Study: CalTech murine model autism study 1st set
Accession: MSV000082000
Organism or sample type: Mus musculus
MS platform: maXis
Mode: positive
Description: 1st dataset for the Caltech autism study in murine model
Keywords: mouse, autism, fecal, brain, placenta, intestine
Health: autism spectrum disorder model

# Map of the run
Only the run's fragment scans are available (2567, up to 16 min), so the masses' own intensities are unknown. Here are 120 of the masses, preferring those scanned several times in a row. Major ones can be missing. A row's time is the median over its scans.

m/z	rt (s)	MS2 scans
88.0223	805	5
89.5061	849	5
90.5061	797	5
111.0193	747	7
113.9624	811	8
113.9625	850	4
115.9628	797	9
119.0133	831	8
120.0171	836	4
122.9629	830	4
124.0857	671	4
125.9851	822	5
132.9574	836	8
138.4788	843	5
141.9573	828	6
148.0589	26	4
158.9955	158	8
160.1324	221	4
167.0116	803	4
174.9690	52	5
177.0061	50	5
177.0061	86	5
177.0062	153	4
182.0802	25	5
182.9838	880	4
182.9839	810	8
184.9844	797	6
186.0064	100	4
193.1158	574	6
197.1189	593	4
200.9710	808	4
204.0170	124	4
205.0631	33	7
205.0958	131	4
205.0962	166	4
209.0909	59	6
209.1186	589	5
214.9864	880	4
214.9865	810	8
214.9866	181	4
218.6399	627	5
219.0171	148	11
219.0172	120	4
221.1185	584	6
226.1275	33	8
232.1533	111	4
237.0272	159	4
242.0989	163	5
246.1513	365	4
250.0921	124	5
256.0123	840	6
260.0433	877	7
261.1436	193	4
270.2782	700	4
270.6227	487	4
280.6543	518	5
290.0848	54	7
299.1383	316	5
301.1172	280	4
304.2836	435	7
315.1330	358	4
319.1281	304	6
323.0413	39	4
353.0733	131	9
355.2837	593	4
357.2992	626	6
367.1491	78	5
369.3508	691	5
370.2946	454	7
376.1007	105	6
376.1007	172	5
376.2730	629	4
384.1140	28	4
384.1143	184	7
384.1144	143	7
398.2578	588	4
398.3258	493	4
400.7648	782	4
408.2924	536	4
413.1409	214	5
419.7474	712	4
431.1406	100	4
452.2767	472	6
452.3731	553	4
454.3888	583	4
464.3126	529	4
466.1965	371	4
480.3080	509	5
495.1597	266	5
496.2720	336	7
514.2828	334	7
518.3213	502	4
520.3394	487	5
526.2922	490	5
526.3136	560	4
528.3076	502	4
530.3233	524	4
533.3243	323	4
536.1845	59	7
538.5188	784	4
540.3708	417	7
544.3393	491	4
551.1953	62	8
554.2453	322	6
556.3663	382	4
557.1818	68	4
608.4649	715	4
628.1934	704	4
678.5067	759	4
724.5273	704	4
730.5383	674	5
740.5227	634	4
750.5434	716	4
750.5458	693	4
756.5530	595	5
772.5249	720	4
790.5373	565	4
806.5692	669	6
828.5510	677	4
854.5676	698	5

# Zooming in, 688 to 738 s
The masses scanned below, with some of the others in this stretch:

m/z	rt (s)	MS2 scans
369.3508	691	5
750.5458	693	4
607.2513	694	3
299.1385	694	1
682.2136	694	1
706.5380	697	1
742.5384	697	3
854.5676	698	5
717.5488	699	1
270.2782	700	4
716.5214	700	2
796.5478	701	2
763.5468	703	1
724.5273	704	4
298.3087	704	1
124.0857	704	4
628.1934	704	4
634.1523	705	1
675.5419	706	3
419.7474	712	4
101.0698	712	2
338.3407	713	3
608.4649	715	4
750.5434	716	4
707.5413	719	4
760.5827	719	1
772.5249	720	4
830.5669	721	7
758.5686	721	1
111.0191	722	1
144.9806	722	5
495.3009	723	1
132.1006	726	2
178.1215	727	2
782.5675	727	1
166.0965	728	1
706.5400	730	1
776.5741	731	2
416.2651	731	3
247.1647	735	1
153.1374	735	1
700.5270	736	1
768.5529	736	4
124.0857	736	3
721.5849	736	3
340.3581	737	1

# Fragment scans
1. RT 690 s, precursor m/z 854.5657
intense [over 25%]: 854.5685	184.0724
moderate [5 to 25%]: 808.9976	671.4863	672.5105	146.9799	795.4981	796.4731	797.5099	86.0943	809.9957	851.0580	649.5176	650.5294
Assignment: Tentative composition C48H82NNaO8P+.

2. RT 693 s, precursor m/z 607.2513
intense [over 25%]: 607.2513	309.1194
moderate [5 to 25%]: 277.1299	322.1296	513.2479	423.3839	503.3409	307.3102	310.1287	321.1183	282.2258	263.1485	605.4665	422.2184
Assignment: Tentative composition C33H36N4NaO6+. Class: Tetrapyrroles and derivatives.
Peak formulas, by exact mass: m/z 607.2513 C33H36N4NaO6+ precursor; m/z 513.2479 C30H33N4O4+

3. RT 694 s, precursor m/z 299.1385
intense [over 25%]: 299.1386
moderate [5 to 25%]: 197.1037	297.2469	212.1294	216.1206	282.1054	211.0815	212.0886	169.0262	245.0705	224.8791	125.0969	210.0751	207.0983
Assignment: Tentative composition C17H19N2O3+.

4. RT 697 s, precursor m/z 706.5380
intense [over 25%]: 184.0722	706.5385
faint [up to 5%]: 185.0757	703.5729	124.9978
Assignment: Fragments are those of a phosphatidylcholine. Mass fits PC 30:0, C38H76NO8P, as [M+H]+.
Peak formulas, by exact mass: m/z 706.5385 C38H77NO8P+ precursor; m/z 184.0722 C5H15NO4P+

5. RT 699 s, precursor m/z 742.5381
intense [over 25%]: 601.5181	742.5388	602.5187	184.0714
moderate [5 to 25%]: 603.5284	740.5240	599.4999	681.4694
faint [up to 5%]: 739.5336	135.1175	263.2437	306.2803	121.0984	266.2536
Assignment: The ion is C41H77NO8P+. Class: Glycerophospholipids.
Peak formulas, by exact mass: m/z 742.5388 C41H77NO8P+ precursor; m/z 603.5284 C39H71O4+; m/z 601.5181 C39H69O4+; m/z 599.4999 C39H67O4+; m/z 184.0714 C5H15NO4P+

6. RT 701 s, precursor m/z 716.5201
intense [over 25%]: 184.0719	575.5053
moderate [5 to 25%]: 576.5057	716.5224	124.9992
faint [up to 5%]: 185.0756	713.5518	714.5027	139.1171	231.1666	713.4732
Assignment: The ion is C39H75NO8P+. Class: Glycerophospholipids.
Peak formulas, by exact mass: m/z 716.5224 C39H75NO8P+ precursor; m/z 576.5057 C33H71NO4P+; m/z 184.0719 C5H15NO4P+; m/z 124.9992 C2H6O4P+

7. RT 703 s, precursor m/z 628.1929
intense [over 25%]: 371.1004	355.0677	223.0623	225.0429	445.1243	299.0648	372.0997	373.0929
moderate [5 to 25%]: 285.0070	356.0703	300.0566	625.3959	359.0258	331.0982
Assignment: Reads as siloxane background ion. This scan alone may not settle the call.

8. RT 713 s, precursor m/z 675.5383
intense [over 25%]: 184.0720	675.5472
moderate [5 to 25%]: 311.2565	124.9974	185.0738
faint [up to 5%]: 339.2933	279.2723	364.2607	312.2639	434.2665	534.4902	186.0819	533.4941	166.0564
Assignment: SM 32:1;O2, C37H75N2O6P, [M+H]+; sphingomyelin by its class-specific fragments.
Peak formulas, by exact mass: m/z 675.5472 C37H76N2O6P+ precursor; m/z 311.2565 C19H35O3+; m/z 184.0720 C5H15NO4P+; m/z 124.9974 C4HN2O3+

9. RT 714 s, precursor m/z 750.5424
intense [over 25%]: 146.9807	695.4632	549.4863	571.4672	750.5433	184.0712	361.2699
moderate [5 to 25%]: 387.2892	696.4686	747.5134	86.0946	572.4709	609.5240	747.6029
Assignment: Tentative composition C43H77NO7P+.

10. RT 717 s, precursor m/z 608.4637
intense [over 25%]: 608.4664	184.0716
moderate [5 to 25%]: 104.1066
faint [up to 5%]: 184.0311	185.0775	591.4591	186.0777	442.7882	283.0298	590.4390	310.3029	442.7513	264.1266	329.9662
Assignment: lysophosphatidylcholine; LPC 24:0; C32H66NO7P; [M+H]+.
Peak formulas, by exact mass: m/z 608.4664 C32H67NO7P+ precursor; m/z 184.0716 C5H15NO4P+; m/z 104.1066 C5H14NO+

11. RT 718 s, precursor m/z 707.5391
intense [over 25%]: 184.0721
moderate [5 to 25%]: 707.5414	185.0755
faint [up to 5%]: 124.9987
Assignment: Tentatively the lipid PC 30:0 (C38H76NO8P, [M+H]+). The selected precursor is its M+1 isotope peak.

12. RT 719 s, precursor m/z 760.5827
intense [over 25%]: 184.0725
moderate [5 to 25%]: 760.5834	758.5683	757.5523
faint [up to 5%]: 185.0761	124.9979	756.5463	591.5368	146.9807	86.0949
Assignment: Likely formula C42H82NO8P ([M+H]+, ion C42H83NO8P+). Class: Glycerophospholipids.
Peak formulas, by exact mass: m/z 760.5834 C42H83NO8P+ precursor; m/z 184.0725 C5H15NO4P+

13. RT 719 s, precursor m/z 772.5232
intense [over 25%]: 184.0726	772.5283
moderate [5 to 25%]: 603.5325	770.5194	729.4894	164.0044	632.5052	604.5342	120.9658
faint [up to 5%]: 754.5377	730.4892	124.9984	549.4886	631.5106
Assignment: Tentative composition C45H75NO7P+.
Peak formulas, by exact mass: m/z 772.5283 C45H75NO7P+ precursor; m/z 603.5325 C39H71O4+; m/z 184.0726 C5H15NO4P+; m/z 124.9984 C2H6O4P+

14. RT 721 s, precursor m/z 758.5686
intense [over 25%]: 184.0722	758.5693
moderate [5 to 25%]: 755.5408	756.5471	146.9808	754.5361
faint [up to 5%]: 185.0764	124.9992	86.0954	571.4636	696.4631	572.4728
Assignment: Tentatively the lipid PC 34:2 (C42H80NO8P, [M+H]+).
Peak formulas, by exact mass: m/z 758.5693 C42H81NO8P+ precursor; m/z 184.0722 C5H15NO4P+

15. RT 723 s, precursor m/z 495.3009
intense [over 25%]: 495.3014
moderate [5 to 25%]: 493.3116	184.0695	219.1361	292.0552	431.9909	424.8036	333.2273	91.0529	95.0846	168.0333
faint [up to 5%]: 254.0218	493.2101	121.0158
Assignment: Fragments with one fitting formula: 95.0846 C7H11+. No confident formula. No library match.

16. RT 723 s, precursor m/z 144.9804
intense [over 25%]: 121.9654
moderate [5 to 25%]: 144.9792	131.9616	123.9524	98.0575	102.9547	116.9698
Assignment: Tentative composition C2H7ClO3P+. This scan alone may not settle the call. Some main peaks are unassigned, so the spectrum may be mixed.

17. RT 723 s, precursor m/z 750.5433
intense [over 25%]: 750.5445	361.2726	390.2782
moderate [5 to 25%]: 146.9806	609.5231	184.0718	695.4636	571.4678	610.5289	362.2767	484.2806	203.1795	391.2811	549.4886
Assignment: Tentative composition C43H77NO7P+. Class: Glycerophospholipids.
Peak formulas, by exact mass: m/z 750.5445 C43H77NO7P+ precursor; m/z 610.5289 C37H73NO3P+; m/z 609.5231 C41H69O3+; m/z 571.4678 C37H63O4+; m/z 549.4886 C38H63NO+•; m/z 484.2806 C25H43NO6P+; m/z 390.2782 C27H36NO+; m/z 361.2726 C23H37O3+; m/z 203.1795 C15H23+; m/z 184.0718 C5H15NO4P+

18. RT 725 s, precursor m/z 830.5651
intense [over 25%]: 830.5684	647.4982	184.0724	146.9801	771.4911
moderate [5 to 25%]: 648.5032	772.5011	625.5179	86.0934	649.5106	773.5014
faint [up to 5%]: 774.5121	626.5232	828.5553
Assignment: The ion is C46H82NNaO8P+. Class: Glycerophospholipids.
Peak formulas, by exact mass: m/z 830.5684 C46H82NNaO8P+ precursor; m/z 773.5014 C43H75NaO8P+; m/z 772.5011 C43H74NaO8P+•; m/z 771.4911 C43H73NaO8P+; m/z 146.9801 C2H5NaO4P+

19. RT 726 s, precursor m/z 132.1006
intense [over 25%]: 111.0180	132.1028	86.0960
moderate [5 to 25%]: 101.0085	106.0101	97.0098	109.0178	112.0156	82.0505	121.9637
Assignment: Precursor loses CH2O2 to 86.0960. Fragments with one fitting formula: 86.0960 C5H12N+. Commonly read as 86.0960 (leucine or isoleucine immonium), though other structures fit. No confident formula. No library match.

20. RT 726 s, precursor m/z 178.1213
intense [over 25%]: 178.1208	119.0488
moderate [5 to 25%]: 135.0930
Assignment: Tentative composition C11H16NO+. This scan alone may not settle the call.
Peak formulas, by exact mass: m/z 178.1208 C11H16NO+ precursor; m/z 119.0488 C8H7O+

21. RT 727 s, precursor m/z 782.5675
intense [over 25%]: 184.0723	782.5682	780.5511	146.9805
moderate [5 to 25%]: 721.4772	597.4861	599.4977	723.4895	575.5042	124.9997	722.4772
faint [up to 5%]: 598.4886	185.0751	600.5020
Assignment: Tentative composition C42H82NNaO8P+. Class: Glycerophospholipids.
Peak formulas, by exact mass: m/z 782.5682 C42H82NNaO8P+ precursor; m/z 723.4895 C39H73NaO8P+; m/z 597.4861 C39H65O4+; m/z 146.9805 C2H5NaO4P+

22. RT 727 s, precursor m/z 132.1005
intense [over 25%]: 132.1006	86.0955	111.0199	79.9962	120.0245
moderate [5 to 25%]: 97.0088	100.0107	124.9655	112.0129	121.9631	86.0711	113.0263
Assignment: [M+H]+ of C6H13NO2; a weak lead is Leucine, CC(C)CC(N)C(=O)O or something close to it.

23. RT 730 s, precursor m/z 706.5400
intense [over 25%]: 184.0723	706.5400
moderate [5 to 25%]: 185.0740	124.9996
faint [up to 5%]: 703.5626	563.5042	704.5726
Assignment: phosphatidylcholine; PC 30:0; C38H76NO8P; [M+H]+.
Peak formulas, by exact mass: m/z 706.5400 C38H77NO8P+ precursor; m/z 184.0723 C5H15NO4P+; m/z 124.9996 C2H6O4P+

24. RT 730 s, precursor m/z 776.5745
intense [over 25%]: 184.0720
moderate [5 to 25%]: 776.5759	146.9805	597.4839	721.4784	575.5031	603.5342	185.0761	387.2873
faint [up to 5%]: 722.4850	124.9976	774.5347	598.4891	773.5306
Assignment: Tentative composition C42H83NO9P+. Class: Glycerophospholipids.
Peak formulas, by exact mass: m/z 776.5759 C42H83NO9P+ precursor; m/z 603.5342 C39H71O4+; m/z 387.2873 C25H39O3+; m/z 184.0720 C5H15NO4P+

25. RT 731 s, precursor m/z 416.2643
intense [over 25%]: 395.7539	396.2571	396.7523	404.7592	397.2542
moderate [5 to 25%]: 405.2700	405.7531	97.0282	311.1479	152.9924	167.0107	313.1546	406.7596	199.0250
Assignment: Precursor loses HF to 396.2571. No confident formula. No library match.

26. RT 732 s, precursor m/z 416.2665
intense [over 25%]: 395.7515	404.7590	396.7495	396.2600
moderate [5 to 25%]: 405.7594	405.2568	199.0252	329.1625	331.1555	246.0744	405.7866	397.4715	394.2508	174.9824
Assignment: Precursor loses HF to 396.2600. No confident formula. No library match.

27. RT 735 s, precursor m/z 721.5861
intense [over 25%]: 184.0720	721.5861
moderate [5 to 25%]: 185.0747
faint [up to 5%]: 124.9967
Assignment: Likely formula C39H81N2O7P ([M+H]+, ion C39H82N2O7P+).
Peak formulas, by exact mass: m/z 721.5861 C39H82N2O7P+ precursor; m/z 184.0720 C5H15NO4P+; m/z 124.9967 C4HN2O3+

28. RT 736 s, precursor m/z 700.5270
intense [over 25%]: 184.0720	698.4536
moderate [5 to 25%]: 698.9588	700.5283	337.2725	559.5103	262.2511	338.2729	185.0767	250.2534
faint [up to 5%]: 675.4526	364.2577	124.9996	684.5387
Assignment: Tentative composition C39H75NO7P+. Class: Glycerophospholipids.
Peak formulas, by exact mass: m/z 700.5283 C39H75NO7P+ precursor; m/z 364.2577 C18H39NO4P+; m/z 337.2725 C21H37O3+; m/z 262.2511 C18H32N+; m/z 184.0720 C5H15NO4P+

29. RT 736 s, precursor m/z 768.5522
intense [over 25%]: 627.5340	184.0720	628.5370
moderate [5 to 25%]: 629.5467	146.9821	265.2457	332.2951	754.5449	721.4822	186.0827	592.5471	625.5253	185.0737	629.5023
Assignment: The ion is C43H79NO8P+. Class: Glycerophospholipids.
Peak formulas, by exact mass: m/z 629.5467 C41H73O4+; m/z 629.5023 C40H70O3P+; m/z 627.5340 C41H71O4+; m/z 625.5253 C38H74O4P+; m/z 332.2951 C22H38NO+; m/z 184.0720 C5H15NO4P+; m/z 146.9821 C4H4O4P+

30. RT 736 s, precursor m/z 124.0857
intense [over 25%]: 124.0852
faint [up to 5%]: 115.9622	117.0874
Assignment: Tentative composition C6H10N3+. This scan alone may not settle the call.

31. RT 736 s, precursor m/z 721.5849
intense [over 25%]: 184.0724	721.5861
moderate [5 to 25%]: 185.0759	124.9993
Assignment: Likely formula C39H81N2O7P ([M+H]+, ion C39H82N2O7P+).
Peak formulas, by exact mass: m/z 721.5861 C39H82N2O7P+ precursor; m/z 184.0724 C5H15NO4P+; m/z 124.9993 C2H6O4P+

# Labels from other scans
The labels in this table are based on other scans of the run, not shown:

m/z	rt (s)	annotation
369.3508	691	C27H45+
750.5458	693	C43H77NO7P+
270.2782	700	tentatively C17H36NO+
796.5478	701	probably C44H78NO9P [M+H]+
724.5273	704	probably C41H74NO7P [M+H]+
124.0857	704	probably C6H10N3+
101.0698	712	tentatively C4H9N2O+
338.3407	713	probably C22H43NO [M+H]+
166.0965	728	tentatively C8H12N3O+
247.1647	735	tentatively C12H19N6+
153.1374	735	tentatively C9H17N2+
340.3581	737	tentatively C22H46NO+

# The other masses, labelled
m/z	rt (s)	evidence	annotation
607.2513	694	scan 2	tentatively C33H36N4NaO6+
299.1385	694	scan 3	tentatively C17H19N2O3+
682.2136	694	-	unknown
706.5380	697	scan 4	PC 30:0, C38H76NO8P [M+H]+
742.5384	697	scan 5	C41H77NO8P+
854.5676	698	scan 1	tentatively C48H82NNaO8P+
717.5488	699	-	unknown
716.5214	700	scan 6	C39H75NO8P+
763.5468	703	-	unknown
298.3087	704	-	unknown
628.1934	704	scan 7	probably a siloxane background ion
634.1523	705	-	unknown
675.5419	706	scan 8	SM 32:1;O2, C37H75N2O6P [M+H]+
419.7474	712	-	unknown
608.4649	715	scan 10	LPC 24:0, C32H66NO7P [M+H]+
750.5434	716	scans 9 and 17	tentatively C43H77NO7P+
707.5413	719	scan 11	perhaps an isotope peak of C38H77NO8P+
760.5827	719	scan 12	probably C42H82NO8P [M+H]+
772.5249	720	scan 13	tentatively C45H75NO7P+
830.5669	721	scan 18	C46H82NNaO8P+
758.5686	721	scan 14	tentatively PC 34:2, C42H80NO8P [M+H]+
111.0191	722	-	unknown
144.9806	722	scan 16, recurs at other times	tentatively C2H7ClO3P+ (the spectrum may be mixed) (perhaps background, or a peak's tail)
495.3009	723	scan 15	unknown
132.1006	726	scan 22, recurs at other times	tentatively Leucine or an isomer, C6H13NO2 [M+H]+ (perhaps background, or a peak's tail)
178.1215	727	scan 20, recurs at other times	tentatively C11H16NO+ (perhaps background, or a peak's tail)
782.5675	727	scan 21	tentatively C42H82NNaO8P+
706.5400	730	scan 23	PC 30:0, C38H76NO8P [M+H]+
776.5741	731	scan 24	tentatively C42H83NO9P+
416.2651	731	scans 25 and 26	unknown
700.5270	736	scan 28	tentatively C39H75NO7P+
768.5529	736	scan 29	C43H79NO8P+
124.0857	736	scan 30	tentatively C6H10N3+
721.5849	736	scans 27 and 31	probably C39H81N2O7P [M+H]+